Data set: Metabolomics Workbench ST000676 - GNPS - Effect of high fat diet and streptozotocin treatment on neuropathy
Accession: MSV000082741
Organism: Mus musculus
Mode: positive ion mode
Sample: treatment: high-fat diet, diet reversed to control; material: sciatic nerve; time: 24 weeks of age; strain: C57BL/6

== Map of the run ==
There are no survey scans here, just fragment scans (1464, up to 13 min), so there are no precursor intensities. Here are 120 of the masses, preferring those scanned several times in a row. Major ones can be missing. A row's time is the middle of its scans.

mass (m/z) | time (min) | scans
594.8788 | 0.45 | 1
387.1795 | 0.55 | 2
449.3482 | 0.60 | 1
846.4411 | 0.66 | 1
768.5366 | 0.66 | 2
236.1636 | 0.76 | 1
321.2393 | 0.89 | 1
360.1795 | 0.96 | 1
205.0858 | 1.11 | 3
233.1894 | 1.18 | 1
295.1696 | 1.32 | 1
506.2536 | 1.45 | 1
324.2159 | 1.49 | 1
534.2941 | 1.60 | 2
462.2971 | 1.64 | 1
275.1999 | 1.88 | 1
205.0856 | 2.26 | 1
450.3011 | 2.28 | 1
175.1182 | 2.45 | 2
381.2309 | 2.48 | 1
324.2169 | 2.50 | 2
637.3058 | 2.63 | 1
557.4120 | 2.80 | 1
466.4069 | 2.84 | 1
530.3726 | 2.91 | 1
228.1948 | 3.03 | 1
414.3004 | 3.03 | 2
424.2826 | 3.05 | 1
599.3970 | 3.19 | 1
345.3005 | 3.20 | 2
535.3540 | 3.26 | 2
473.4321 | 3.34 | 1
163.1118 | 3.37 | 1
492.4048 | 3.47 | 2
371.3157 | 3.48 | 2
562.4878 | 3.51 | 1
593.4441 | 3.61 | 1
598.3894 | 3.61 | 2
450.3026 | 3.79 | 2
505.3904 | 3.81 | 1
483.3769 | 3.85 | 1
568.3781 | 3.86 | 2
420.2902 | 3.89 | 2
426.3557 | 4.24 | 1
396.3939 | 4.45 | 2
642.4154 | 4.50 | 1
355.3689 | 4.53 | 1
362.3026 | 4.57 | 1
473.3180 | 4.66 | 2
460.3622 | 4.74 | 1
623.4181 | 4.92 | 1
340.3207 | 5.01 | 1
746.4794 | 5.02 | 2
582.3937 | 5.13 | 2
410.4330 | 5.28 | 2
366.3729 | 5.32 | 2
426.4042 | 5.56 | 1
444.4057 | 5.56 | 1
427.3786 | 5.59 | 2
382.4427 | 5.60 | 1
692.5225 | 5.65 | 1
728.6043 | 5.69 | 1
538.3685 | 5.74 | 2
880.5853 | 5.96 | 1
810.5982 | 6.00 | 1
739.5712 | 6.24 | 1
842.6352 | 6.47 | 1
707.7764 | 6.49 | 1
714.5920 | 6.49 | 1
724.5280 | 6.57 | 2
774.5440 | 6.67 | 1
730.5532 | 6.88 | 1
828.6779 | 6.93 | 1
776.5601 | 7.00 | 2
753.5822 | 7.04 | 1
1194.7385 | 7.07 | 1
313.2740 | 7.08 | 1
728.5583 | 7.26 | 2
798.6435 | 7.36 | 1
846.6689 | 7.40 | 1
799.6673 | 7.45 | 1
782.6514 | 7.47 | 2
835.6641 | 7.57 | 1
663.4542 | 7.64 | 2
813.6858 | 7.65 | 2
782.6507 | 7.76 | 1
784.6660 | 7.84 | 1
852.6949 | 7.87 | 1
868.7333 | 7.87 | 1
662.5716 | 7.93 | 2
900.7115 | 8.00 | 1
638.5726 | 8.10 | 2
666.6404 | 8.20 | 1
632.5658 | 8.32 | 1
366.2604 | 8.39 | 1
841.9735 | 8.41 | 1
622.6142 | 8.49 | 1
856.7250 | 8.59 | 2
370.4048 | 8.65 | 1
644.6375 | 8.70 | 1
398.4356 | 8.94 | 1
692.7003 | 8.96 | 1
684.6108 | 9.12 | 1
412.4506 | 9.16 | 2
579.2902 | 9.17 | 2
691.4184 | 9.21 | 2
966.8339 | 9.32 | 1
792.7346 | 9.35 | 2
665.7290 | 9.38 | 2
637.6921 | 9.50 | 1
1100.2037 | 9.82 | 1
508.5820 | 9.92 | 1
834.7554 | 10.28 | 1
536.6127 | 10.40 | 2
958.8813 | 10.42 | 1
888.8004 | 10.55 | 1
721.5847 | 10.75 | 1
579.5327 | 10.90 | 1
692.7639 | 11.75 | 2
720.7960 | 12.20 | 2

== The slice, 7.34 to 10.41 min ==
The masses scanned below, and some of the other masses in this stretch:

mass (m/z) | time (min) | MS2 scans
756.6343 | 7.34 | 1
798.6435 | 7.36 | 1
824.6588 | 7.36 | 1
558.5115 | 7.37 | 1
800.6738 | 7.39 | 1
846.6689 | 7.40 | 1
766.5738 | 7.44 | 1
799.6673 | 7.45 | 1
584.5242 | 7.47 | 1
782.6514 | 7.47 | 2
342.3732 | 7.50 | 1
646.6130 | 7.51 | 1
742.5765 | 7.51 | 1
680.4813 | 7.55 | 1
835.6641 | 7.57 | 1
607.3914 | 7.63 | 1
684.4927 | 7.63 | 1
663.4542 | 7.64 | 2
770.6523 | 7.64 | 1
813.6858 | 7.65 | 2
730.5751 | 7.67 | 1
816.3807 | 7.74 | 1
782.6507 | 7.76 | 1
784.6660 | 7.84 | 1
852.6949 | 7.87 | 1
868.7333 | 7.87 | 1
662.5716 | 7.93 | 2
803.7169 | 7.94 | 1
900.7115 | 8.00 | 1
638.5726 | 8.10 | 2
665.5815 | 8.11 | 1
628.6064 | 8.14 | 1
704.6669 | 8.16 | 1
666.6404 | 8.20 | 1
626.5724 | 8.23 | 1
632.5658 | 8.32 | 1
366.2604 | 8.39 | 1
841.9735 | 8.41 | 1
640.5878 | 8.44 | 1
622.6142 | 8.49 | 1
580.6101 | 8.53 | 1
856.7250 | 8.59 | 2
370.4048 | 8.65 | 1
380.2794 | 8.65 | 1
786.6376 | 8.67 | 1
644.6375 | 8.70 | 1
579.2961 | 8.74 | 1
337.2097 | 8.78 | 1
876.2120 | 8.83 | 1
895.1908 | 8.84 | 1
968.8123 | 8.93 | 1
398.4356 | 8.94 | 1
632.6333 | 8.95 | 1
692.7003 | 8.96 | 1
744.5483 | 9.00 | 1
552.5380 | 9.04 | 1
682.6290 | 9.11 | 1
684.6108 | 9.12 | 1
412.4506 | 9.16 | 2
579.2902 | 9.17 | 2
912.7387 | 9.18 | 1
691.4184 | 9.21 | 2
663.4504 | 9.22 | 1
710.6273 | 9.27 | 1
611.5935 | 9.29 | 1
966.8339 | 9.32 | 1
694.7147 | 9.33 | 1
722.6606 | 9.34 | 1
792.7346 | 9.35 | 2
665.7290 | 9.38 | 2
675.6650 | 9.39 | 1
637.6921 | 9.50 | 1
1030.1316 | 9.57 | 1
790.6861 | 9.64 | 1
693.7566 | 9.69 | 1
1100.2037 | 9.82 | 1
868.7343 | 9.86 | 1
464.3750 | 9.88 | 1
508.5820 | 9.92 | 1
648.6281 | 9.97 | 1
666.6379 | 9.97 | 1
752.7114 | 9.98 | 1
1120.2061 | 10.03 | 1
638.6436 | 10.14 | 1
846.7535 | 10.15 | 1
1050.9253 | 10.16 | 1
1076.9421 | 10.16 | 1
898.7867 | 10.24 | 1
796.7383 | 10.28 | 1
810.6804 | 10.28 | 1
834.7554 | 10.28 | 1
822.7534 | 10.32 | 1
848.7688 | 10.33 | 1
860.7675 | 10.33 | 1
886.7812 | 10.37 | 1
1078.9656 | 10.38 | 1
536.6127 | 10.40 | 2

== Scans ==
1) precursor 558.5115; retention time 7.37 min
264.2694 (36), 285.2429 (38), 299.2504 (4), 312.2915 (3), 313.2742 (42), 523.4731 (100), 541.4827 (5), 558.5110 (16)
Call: Ion formula C33H68NO5+; adduct and structure open. Likely class: Glycerolipids.
Fragment ions:
m/z 264.2694 C18H34N+
m/z 285.2429 C17H33O3+
m/z 313.2742 C19H37O3+
m/z 523.4731 C33H63O4+ loss of H2O + NH3
m/z 541.4827 C33H65O5+ loss of NH3
m/z 558.5110 C33H68NO5+ precursor

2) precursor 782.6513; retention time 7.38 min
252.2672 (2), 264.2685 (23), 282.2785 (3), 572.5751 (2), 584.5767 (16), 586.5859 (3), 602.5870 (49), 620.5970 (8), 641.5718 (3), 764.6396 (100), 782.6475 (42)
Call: Ion formula C46H88NO8+; adduct and structure open. Likely class: Sphingolipids.
Fragment ions:
m/z 264.2685 C18H34N+
m/z 584.5767 C40H74NO+ loss of C6H14O7
m/z 602.5870 C40H76NO2+ loss of C6H12O6
m/z 620.5970 C40H78NO3+ loss of C6H10O5
m/z 764.6396 C46H86NO7+ loss of H2O
m/z 782.6475 C46H88NO8+ precursor

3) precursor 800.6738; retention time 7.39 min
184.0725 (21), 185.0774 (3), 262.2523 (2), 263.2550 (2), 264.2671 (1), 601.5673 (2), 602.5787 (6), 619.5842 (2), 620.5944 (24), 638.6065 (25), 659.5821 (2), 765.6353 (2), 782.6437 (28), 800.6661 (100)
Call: Tentatively the lipid SM 41:2;O2 (C46H91N2O6P, [M+H]+). The selected precursor is its M+1 isotope peak.

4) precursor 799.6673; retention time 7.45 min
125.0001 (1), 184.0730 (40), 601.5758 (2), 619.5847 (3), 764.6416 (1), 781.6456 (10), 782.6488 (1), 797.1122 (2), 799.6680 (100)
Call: sphingomyelin; SM 41:2;O2; C46H91N2O6P; [M+H]+.
Fragment ions:
m/z 184.0730 C5H15NO4P+
m/z 619.5847 C44H75O+
m/z 799.6680 C46H92N2O6P+ precursor

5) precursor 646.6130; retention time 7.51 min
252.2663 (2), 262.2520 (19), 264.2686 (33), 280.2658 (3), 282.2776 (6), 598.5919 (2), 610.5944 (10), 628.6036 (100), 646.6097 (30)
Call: Fragments are those of a ceramide. Mass fits Cer 42:3;O2, C42H79NO3, as [M+H]+.
Fragment ions:
m/z 262.2520 C18H32N+
m/z 264.2686 C18H34N+
m/z 282.2776 C18H36NO+
m/z 610.5944 C42H76NO+ loss of 2 H2O
m/z 628.6036 C42H78NO2+ loss of H2O
m/z 646.6097 C42H80NO3+ precursor

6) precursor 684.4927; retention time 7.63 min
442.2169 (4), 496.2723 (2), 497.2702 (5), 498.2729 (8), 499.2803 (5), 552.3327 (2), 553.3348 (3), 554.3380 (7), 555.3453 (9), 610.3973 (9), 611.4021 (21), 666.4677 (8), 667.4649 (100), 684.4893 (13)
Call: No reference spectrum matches. Candidate ion formulas, none certain: C40H66N3O6+, score 0.19. Mass differences fit NH3 to 667.4649.

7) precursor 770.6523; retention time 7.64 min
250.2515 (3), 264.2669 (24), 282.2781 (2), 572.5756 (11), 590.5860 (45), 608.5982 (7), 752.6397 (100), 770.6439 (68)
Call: Level 3: related to HexCer 35:1;O2, with +C4H8 (+56.0626 Da). Ion C45H88NO8+, neutral C45H87NO8. The scaffold is a hypothesis.
Fragment ions:
m/z 264.2669 C18H34N+
m/z 282.2781 C18H36NO+
m/z 572.5756 C39H74NO+ loss of C6H14O7
m/z 590.5860 C39H76NO2+ loss of C6H12O6
m/z 752.6397 C45H86NO7+ loss of H2O
m/z 770.6439 C45H88NO8+ precursor

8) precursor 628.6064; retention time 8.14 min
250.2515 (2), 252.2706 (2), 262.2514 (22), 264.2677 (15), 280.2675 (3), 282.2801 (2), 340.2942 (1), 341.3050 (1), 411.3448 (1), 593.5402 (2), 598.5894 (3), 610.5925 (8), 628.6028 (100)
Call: Likely formula C42H79NO3 ([M+H-H2O]+, ion C42H78NO2+).
Fragment ions:
m/z 250.2515 C17H32N+
m/z 262.2514 C18H32N+
m/z 264.2677 C18H34N+
m/z 282.2801 C18H36NO+
m/z 598.5894 C41H76NO+ loss of CH2O
m/z 610.5925 C42H76NO+ loss of H2O
m/z 628.6028 C42H78NO2+ precursor

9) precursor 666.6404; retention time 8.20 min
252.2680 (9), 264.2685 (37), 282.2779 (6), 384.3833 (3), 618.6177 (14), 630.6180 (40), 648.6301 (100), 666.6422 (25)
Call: Tentative: Cer 42:1;O3 (C42H83NO4, [M+H]+). (ceramide).
Fragment ions:
m/z 252.2680 C17H34N+
m/z 264.2685 C18H34N+
m/z 282.2779 C18H36NO+
m/z 384.3833 C24H50NO2+
m/z 618.6177 C41H80NO2+ loss of CH4O2
m/z 630.6180 C42H80NO2+ loss of 2 H2O
m/z 648.6301 C42H82NO3+ loss of H2O
m/z 666.6422 C42H84NO4+ precursor

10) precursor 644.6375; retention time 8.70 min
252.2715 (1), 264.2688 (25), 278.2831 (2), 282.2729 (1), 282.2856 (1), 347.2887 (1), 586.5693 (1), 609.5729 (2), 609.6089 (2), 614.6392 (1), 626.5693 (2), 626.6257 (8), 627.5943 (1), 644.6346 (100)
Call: Lipid: Cer 18:1;O2/25:1 (C43H83NO3, [M+H-H2O]+). Double-bond positions are not determined.
Fragment ions:
m/z 264.2688 C18H34N+
m/z 278.2831 C19H36N+
m/z 626.6257 C43H80NO+ loss of H2O
m/z 644.6346 C43H82NO2+ precursor

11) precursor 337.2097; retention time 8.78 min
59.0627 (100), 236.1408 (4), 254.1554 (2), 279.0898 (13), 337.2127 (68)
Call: Tentative composition C18H29N2O4+. Some main peaks are unassigned, so the spectrum may be mixed.

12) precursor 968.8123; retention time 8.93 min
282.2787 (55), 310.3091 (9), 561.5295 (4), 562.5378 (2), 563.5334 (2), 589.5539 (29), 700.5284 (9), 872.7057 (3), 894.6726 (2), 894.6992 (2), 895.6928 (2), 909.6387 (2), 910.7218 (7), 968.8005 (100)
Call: Tentatively CCCCCCCCC=CCCCCCCCC(=O)OC(COC=CCCCCCCCCCCCCCCCC)COP(=O)(O)OCCNC(=O)CCCCCCCCCCCCCCC or a related isomer (C57H110NO8P, [M+H]+).
Fragment ions:
m/z 282.2787 C18H36NO+
m/z 310.3091 C20H40NO+
m/z 589.5539 C39H73O3+
m/z 700.5284 C39H75NO7P+
m/z 872.7057 C50H99NO8P+ loss of C7H12
m/z 910.7218 C53H101NO8P+ loss of C4H10
m/z 968.8005 C57H111NO8P+ precursor

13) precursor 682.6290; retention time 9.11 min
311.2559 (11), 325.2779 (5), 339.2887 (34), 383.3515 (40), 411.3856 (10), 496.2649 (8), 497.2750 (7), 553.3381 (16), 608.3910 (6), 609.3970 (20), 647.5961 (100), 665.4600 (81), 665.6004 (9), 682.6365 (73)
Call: Likely formula C42H80O5 ([M+NH4]+, ion C42H84NO5+). Likely class: Glycerolipids.
Fragment ions:
m/z 311.2559 C19H35O3+
m/z 339.2887 C21H39O3+
m/z 383.3515 C24H47O3+
m/z 411.3856 C26H51O3+
m/z 647.5961 C42H79O4+ loss of H2O + NH3
m/z 682.6365 C42H84NO5+ precursor

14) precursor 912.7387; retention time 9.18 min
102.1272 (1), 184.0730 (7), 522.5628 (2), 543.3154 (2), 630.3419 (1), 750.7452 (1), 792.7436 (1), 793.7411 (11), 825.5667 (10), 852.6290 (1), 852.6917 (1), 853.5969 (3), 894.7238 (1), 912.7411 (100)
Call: Formula only (level 4): ion C53H103NO8P+; adduct uncertain.
Fragment ions:
m/z 102.1272 C6H16N+
m/z 184.0730 C5H15NO4P+
m/z 522.5628 C35H72NO+
m/z 792.7436 C50H98NO5+ loss of C3H5O3P
m/z 912.7411 C53H103NO8P+ precursor

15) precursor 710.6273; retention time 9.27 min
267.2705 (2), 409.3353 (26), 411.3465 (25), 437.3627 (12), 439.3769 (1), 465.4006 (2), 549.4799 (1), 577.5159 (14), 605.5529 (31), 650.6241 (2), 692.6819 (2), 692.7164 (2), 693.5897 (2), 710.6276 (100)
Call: Ion formula C43H84NO6+; adduct and structure open. Likely class: Glycerolipids.
Fragment ions:
m/z 411.3465 C25H47O4+
m/z 437.3627 C27H49O4+
m/z 439.3769 C27H51O4+
m/z 577.5159 C37H69O4+ loss of C6H15NO2
m/z 710.6276 C43H84NO6+ precursor

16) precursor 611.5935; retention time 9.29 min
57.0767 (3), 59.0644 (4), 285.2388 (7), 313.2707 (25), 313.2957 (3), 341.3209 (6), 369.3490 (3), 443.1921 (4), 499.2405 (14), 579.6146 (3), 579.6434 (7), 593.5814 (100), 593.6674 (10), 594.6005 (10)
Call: Tentative composition C39H79O4+. A better scan would help confirm this.

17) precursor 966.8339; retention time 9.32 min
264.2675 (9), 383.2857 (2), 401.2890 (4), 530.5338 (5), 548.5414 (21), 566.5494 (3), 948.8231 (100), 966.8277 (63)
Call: Likely formula C58H111NO9 ([M+H]+, ion C58H112NO9+).
Fragment ions:
m/z 264.2675 C18H34N+
m/z 548.5414 C36H70NO2+
m/z 948.8231 C58H110NO8+ loss of H2O
m/z 966.8277 C58H112NO9+ precursor
Possible structures for C58H111NO9 [M+H]+ (probability):
CCCCCCCCCCCCCC=CC(O)C(COC1OC(CO)C(O)C(O)C1OC(=O)CCCCCCCCCCCCCCC)NC(=O)CCCCCCCCCCCCCCCCC (in silico): 0.17
CCCCCCCCCCCCCC=CC(O)C(COC1OC(COC(=O)CCCCCCCCCCCCCCC)C(O)C(O)C1O)NC(=O)CCCCCCCCCCCCCCCCC (in silico): 0.03
something else: 0.80

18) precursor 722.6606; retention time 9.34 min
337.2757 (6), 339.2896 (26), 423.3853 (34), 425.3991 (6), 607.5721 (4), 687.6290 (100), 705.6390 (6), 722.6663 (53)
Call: Likely formula C45H84O5 ([M+NH4]+, ion C45H88NO5+). Likely class: Glycerolipids.
Fragment ions:
m/z 339.2896 C21H39O3+
m/z 423.3853 C27H51O3+
m/z 425.3991 C27H53O3+
m/z 687.6290 C45H83O4+ loss of H2O + NH3
m/z 705.6390 C45H85O5+ loss of NH3
m/z 722.6663 C45H88NO5+ precursor

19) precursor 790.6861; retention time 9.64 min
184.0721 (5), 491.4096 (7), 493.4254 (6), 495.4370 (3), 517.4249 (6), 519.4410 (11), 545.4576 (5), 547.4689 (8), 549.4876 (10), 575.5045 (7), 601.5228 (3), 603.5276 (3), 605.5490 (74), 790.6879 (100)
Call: Likely formula C49H88O6 ([M+NH4]+, ion C49H92NO6+). Likely class: Glycerolipids.
Fragment ions:
m/z 491.4096 C31H55O4+
m/z 493.4254 C31H57O4+
m/z 517.4249 C33H57O4+
m/z 519.4410 C33H59O4+
m/z 545.4576 C35H61O4+
m/z 547.4689 C35H63O4+
m/z 549.4876 C35H65O4+
m/z 575.5045 C37H67O4+
m/z 601.5228 C39H69O4+ loss of C10H23NO2
m/z 605.5490 C39H73O4+ loss of C10H19NO2
m/z 790.6879 C49H92NO6+ precursor

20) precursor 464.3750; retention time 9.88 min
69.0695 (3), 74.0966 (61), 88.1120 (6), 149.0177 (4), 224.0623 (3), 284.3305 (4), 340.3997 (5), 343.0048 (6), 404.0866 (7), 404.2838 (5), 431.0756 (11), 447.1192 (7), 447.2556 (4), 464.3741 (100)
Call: Tentative composition C28H50NO4+. Likely class: Steroids and steroid derivatives.
Fragment ions:
m/z 69.0695 C5H9+
m/z 74.0966 C4H12N+
m/z 88.1120 C5H14N+
m/z 284.3305 C19H42N+ loss of C9H8O4
m/z 464.3741 C28H50NO4+ precursor

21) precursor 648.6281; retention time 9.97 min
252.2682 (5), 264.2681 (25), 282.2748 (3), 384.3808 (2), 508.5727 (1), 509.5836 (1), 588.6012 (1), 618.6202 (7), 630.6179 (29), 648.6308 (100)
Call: Ion formula C42H82NO3+; adduct and structure open. Likely class: Sphingolipids.
Fragment ions:
m/z 252.2682 C17H34N+
m/z 264.2681 C18H34N+
m/z 618.6202 C41H80NO2+ loss of CH2O
m/z 630.6179 C42H80NO2+ loss of H2O
m/z 648.6308 C42H82NO3+ precursor

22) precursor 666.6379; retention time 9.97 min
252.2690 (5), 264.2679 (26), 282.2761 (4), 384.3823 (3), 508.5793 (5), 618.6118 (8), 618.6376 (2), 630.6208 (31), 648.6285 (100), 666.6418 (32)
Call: Lipid Cer 42:1;O3 (C42H83NO4, [M+H]+); chains and positions are not fixed.
Fragment ions:
m/z 252.2690 C17H34N+
m/z 264.2679 C18H34N+
m/z 508.5793 C35H74N+ loss of C7H10O4
m/z 630.6208 C42H80NO2+ loss of 2 H2O
m/z 648.6285 C42H82NO3+ loss of H2O
m/z 666.6418 C42H84NO4+ precursor

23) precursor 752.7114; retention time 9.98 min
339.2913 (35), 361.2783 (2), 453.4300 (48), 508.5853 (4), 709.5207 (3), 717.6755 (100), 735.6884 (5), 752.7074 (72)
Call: Ion formula C47H94NO5+; adduct and structure open. Likely class: Glycerolipids.
Fragment ions:
m/z 453.4300 C29H57O3+
m/z 717.6755 C47H89O4+ loss of H2O + NH3
m/z 735.6884 C47H91O5+ loss of NH3
m/z 752.7074 C47H94NO5+ precursor

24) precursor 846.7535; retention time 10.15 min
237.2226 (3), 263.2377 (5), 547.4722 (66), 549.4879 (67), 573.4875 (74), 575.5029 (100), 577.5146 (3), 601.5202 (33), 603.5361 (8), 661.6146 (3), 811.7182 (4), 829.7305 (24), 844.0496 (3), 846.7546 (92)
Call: [M+NH4]+ of TG 50:3, C53H96O6 (rule-based lipid annotation).
Fragment ions:
m/z 263.2377 C18H31O+
m/z 547.4722 C35H63O4+
m/z 549.4879 C35H65O4+
m/z 573.4875 C37H65O4+
m/z 575.5029 C37H67O4+
m/z 601.5202 C39H69O4+
m/z 603.5361 C39H71O4+
m/z 829.7305 C53H97O6+ loss of NH3
m/z 846.7546 C53H100NO6+ precursor

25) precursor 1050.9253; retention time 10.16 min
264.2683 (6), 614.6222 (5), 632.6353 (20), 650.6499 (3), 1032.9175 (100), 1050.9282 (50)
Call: Likely formula C64H123NO9 ([M+H]+, ion C64H124NO9+). Likely class: Sphingolipids.
Fragment ions:
m/z 264.2683 C18H34N+
m/z 614.6222 C42H80NO+
m/z 632.6353 C42H82NO2+
m/z 1032.9175 C64H122NO8+ loss of H2O
m/z 1050.9282 C64H124NO9+ precursor
Possible structures for C64H123NO9 [M+H]+ (probability):
CCCCCCCCCCCCCC=CC(O)C(COC1OC(CO)C(O)C(O)C1OC(=O)CCCCCCCCCCCCCCC)NC(=O)CCCCCCCCCCCCCCCCCCCCCCC (in silico): 0.17
CCCCCCCCCCCCCC=CC(O)C(COC1OC(COC(=O)CCCCCCCCCCCCCCC)C(O)C(O)C1O)NC(=O)CCCCCCCCCCCCCCCCCCCCCCC (in silico): 0.07
something else: 0.76

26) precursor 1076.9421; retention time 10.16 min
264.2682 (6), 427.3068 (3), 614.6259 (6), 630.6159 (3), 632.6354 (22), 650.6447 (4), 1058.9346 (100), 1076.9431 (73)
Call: Lipid HexCer 60:3;O3 (C66H125NO9, [M+H]+); chains and positions are not fixed.
Fragment ions:
m/z 264.2682 C18H34N+
m/z 614.6259 C42H80NO+
m/z 632.6354 C42H82NO2+
m/z 650.6447 C42H84NO3+
m/z 1058.9346 C66H124NO8+ loss of H2O
m/z 1076.9431 C66H126NO9+ precursor

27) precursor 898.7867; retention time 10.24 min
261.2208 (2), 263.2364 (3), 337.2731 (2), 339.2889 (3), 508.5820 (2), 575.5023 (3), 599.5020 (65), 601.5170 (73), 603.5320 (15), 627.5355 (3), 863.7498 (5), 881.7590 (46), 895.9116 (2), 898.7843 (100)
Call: [M+NH4]+ of TG 54:5, C57H100O6 (rule-based lipid annotation). Sum composition; the individual chains are not resolved.
Fragment ions:
m/z 263.2364 C18H31O+
m/z 575.5023 C37H67O4+
m/z 599.5020 C39H67O4+
m/z 601.5170 C39H69O4+
m/z 603.5320 C39H71O4+
m/z 627.5355 C41H71O4+
m/z 863.7498 C57H99O5+ loss of H2O + NH3
m/z 881.7590 C57H101O6+ loss of NH3
m/z 898.7843 C57H104NO6+ precursor

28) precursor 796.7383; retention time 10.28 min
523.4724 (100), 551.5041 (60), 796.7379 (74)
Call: Lipid: TG 46:0 (C49H94O6, [M+NH4]+).
Fragment ions:
m/z 523.4724 C33H63O4+
m/z 551.5041 C35H67O4+
m/z 796.7379 C49H98NO6+ precursor

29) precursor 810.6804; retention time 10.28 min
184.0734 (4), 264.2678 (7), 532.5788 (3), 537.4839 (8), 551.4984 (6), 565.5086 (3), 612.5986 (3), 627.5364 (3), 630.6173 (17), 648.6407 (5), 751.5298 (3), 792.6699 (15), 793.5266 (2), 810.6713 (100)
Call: HexCer 18:1;O2/24:1, C48H91NO8, [M+H]+; hexosylceramide by its class-specific fragments.
Fragment ions:
m/z 264.2678 C18H34N+
m/z 532.5788 C37H74N+
m/z 537.4839 C34H65O4+
m/z 630.6173 C42H80NO2+ loss of C6H12O6
m/z 792.6699 C48H90NO7+ loss of H2O

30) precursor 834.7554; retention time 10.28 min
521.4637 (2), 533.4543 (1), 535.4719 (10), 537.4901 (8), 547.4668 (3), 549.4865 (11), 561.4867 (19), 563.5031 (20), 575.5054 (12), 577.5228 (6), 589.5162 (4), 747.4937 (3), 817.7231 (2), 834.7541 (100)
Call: [M+NH4]+ of TG 49:2, C52H96O6 (rule-based lipid annotation).
Fragment ions:
m/z 533.4543 C34H61O4+
m/z 535.4719 C34H63O4+
m/z 537.4901 C34H65O4+
m/z 549.4865 C35H65O4+
m/z 561.4867 C36H65O4+
m/z 563.5031 C36H67O4+
m/z 575.5054 C37H67O4+
m/z 589.5162 C38H69O4+
m/z 817.7231 C52H97O6+ loss of NH3
m/z 834.7541 C52H100NO6+ precursor

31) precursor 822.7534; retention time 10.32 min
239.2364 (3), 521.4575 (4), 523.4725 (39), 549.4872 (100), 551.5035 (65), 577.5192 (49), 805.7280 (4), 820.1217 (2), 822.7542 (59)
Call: Level 3: TG 48:1 | C51H96O6 | [M+NH4]+. Only the total of carbons and double bonds is known.
Fragment ions:
m/z 523.4725 C33H63O4+
m/z 549.4872 C35H65O4+
m/z 551.5035 C35H67O4+
m/z 577.5192 C37H69O4+
m/z 822.7542 C51H100NO6+ precursor

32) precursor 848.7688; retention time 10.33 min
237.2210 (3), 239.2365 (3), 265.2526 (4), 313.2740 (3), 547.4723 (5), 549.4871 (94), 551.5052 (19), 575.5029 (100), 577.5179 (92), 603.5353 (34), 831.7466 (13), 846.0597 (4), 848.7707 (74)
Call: [M+NH4]+ of TG 50:2, C53H98O6 (rule-based lipid annotation).
Fragment ions:
m/z 265.2526 C18H33O+
m/z 547.4723 C35H63O4+
m/z 549.4871 C35H65O4+
m/z 551.5052 C35H67O4+
m/z 575.5029 C37H67O4+
m/z 577.5179 C37H69O4+
m/z 603.5353 C39H71O4+
m/z 831.7466 C53H99O6+ loss of NH3
m/z 848.7707 C53H102NO6+ precursor

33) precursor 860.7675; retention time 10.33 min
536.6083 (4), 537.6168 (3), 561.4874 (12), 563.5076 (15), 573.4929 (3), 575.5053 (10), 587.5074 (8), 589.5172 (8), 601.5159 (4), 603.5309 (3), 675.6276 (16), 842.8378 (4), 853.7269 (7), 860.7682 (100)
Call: Lipid: TG 51:3 (C54H98O6, [M+NH4]+).
Fragment ions:
m/z 561.4874 C36H65O4+
m/z 575.5053 C37H67O4+
m/z 589.5172 C38H69O4+
m/z 601.5159 C39H69O4+
m/z 603.5309 C39H71O4+
m/z 675.6276 C44H83O4+ loss of C10H19NO2
m/z 860.7682 C54H102NO6+ precursor

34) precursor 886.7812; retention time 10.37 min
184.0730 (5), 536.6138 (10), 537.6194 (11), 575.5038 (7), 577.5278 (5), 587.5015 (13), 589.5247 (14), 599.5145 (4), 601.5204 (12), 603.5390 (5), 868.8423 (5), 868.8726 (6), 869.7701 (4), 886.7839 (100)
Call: The ion is best explained as C56H104NO6+.
Fragment ions:
m/z 536.6138 C37H78N+
m/z 575.5038 C37H67O4+
m/z 587.5015 C38H67O4+
m/z 601.5204 C39H69O4+
m/z 886.7839 C56H104NO6+ precursor

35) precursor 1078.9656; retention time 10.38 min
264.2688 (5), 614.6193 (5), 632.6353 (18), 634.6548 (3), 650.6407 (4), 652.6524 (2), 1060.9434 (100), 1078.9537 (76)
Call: Likely formula C66H127NO9 ([M+H]+, ion C66H128NO9+). Likely class: Sphingolipids.
Fragment ions:
m/z 264.2688 C18H34N+
m/z 614.6193 C42H80NO+
m/z 632.6353 C42H82NO2+
m/z 1060.9434 C66H126NO8+ loss of H2O
m/z 1078.9537 C66H128NO9+ precursor
Possible structures for C66H127NO9 [M+H]+ (probability):
CCCCCCCCCCCCCC=CC(O)C(COC1OC(CO)C(O)C(O)C1OC(=O)CCCCCCCCCCCCCCCCC)NC(=O)CCCCCCCCCCCCCCCCCCCCCCC (in silico): 0.15
CCCCCCCCCCCCCC=CC(O)C(COC1OC(COC(=O)CCCCCCCCCCCCCCCCC)C(O)C(O)C1O)NC(=O)CCCCCCCCCCCCCCCCCCCCCCC (in silico): 0.08
something else: 0.77

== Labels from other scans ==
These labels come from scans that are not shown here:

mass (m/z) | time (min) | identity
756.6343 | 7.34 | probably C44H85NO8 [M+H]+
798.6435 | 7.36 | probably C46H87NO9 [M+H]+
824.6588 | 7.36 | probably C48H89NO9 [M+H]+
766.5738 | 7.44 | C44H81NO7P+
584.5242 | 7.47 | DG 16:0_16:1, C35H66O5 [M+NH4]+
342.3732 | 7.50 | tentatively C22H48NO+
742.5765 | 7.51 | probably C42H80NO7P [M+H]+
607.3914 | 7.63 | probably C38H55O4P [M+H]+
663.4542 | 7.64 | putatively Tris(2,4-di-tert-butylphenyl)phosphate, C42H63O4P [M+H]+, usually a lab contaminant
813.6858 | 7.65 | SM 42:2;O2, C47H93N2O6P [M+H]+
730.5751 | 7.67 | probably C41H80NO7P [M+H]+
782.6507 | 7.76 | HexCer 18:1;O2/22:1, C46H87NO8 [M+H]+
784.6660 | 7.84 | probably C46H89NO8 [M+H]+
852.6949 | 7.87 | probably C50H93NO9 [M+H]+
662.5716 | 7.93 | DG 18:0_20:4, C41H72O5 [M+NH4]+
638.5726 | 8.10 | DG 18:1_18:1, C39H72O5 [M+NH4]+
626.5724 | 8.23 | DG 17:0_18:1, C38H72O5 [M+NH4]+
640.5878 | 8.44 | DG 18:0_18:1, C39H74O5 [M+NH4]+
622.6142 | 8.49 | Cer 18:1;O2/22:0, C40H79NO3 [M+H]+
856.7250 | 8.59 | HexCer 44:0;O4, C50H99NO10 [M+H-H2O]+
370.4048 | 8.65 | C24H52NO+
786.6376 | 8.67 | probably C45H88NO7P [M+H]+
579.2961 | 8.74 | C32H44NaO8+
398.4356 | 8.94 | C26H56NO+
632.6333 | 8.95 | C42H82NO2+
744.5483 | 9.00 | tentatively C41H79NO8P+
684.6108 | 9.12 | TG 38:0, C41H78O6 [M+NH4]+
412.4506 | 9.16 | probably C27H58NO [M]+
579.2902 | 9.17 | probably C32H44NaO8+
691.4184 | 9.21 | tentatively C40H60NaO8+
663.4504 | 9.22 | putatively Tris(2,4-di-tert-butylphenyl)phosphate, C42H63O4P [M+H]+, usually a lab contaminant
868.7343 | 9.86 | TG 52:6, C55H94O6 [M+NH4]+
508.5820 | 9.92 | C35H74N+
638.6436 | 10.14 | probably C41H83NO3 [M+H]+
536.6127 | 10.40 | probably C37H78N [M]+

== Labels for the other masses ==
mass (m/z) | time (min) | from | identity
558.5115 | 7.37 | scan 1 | C33H68NO5+
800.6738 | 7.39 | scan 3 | perhaps an isotope peak of C46H92N2O6P+
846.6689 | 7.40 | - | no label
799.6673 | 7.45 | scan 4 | SM 41:2;O2, C46H91N2O6P [M+H]+
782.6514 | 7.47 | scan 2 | C46H88NO8+
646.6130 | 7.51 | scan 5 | Cer 42:3;O2, C42H79NO3 [M+H]+
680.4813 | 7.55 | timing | probably [M+NH4]+ of the molecule that gives 663.4542 (putatively Tris(2,4-di-tert-butylphenyl)phosphate), usually a lab contaminant
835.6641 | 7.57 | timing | probably [M+Na]+ of the molecule that gives 813.6858 (SM 42:2;O2)
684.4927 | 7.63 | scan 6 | no label
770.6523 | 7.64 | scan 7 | C45H88NO8+
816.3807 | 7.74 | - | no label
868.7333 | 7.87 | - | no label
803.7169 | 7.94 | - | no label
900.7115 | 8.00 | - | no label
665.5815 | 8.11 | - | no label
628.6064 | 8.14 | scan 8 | probably C42H79NO3 [M+H-H2O]+
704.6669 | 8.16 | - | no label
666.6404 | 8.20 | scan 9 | tentatively Cer 42:1;O3 or an isomer, C42H83NO4 [M+H]+
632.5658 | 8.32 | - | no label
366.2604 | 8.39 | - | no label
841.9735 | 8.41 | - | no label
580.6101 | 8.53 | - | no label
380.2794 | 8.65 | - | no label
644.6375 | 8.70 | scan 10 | Cer 18:1;O2/25:1, C43H83NO3 [M+H-H2O]+
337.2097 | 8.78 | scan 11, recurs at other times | tentatively C18H29N2O4+ (the spectrum may be mixed) (perhaps background, or a peak's tail)
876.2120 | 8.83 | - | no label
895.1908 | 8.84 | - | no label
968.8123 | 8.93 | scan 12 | tentatively CCCCCCCCC=CCCCCCCCC(=O)OC(COC=CCCCCCCCCCCCCCCCC)COP(=O)(O)OCCNC(=O)CCCCCCCCCCCCCCC or an isomer, C57H110NO8P [M+H]+
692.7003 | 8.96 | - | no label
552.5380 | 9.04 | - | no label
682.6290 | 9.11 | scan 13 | probably C42H80O5 [M+NH4]+
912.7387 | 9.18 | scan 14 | C53H103NO8P+
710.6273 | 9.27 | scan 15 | C43H84NO6+
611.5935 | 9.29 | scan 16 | tentatively C39H79O4+
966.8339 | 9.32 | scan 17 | probably C58H111NO9 [M+H]+
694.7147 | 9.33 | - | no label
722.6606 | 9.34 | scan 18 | probably C45H84O5 [M+NH4]+
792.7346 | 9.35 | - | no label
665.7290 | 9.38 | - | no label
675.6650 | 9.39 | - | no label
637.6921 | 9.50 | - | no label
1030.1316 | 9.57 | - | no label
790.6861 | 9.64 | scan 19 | probably C49H88O6 [M+NH4]+
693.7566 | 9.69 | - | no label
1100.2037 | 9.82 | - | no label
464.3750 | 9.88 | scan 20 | tentatively C28H50NO4+
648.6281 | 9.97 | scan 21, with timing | probably [M+H-H2O]+ of the molecule that gives 666.6379 (Cer 42:1;O3)
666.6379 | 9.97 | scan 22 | Cer 42:1;O3, C42H83NO4 [M+H]+
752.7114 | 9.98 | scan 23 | C47H94NO5+
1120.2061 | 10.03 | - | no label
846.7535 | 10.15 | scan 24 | TG 50:3, C53H96O6 [M+NH4]+
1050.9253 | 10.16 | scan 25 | probably C64H123NO9 [M+H]+
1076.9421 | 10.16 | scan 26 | HexCer 60:3;O3, C66H125NO9 [M+H]+
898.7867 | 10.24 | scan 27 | TG 54:5, C57H100O6 [M+NH4]+
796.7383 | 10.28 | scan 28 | TG 46:0, C49H94O6 [M+NH4]+
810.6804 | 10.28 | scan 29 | HexCer 18:1;O2/24:1, C48H91NO8 [M+H]+
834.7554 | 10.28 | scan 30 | TG 49:2, C52H96O6 [M+NH4]+
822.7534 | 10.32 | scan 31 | TG 48:1, C51H96O6 [M+NH4]+
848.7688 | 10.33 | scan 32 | TG 50:2, C53H98O6 [M+NH4]+
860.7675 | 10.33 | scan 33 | TG 51:3, C54H98O6 [M+NH4]+
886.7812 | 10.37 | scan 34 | C56H104NO6+
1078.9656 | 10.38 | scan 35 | probably C66H127NO9 [M+H]+

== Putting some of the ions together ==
- At 7.64 min, 2 masses probably come from one molecule, putatively Tris(2,4-di-tert-butylphenyl)phosphate (C42H63O4P), usually a lab contaminant: 663.4542 [M+H]+ and 680.4813 [M+NH4]+.
- At 7.65 min, 2 masses probably come from one molecule, SM 42:2;O2 (C47H93N2O6P): 813.6858 [M+H]+ and 835.6641 [M+Na]+.
- At 9.97 min, 2 masses probably come from one molecule, Cer 42:1;O3 (C42H83NO4): 666.6379 [M+H]+ and 648.6281 [M+H-H2O]+.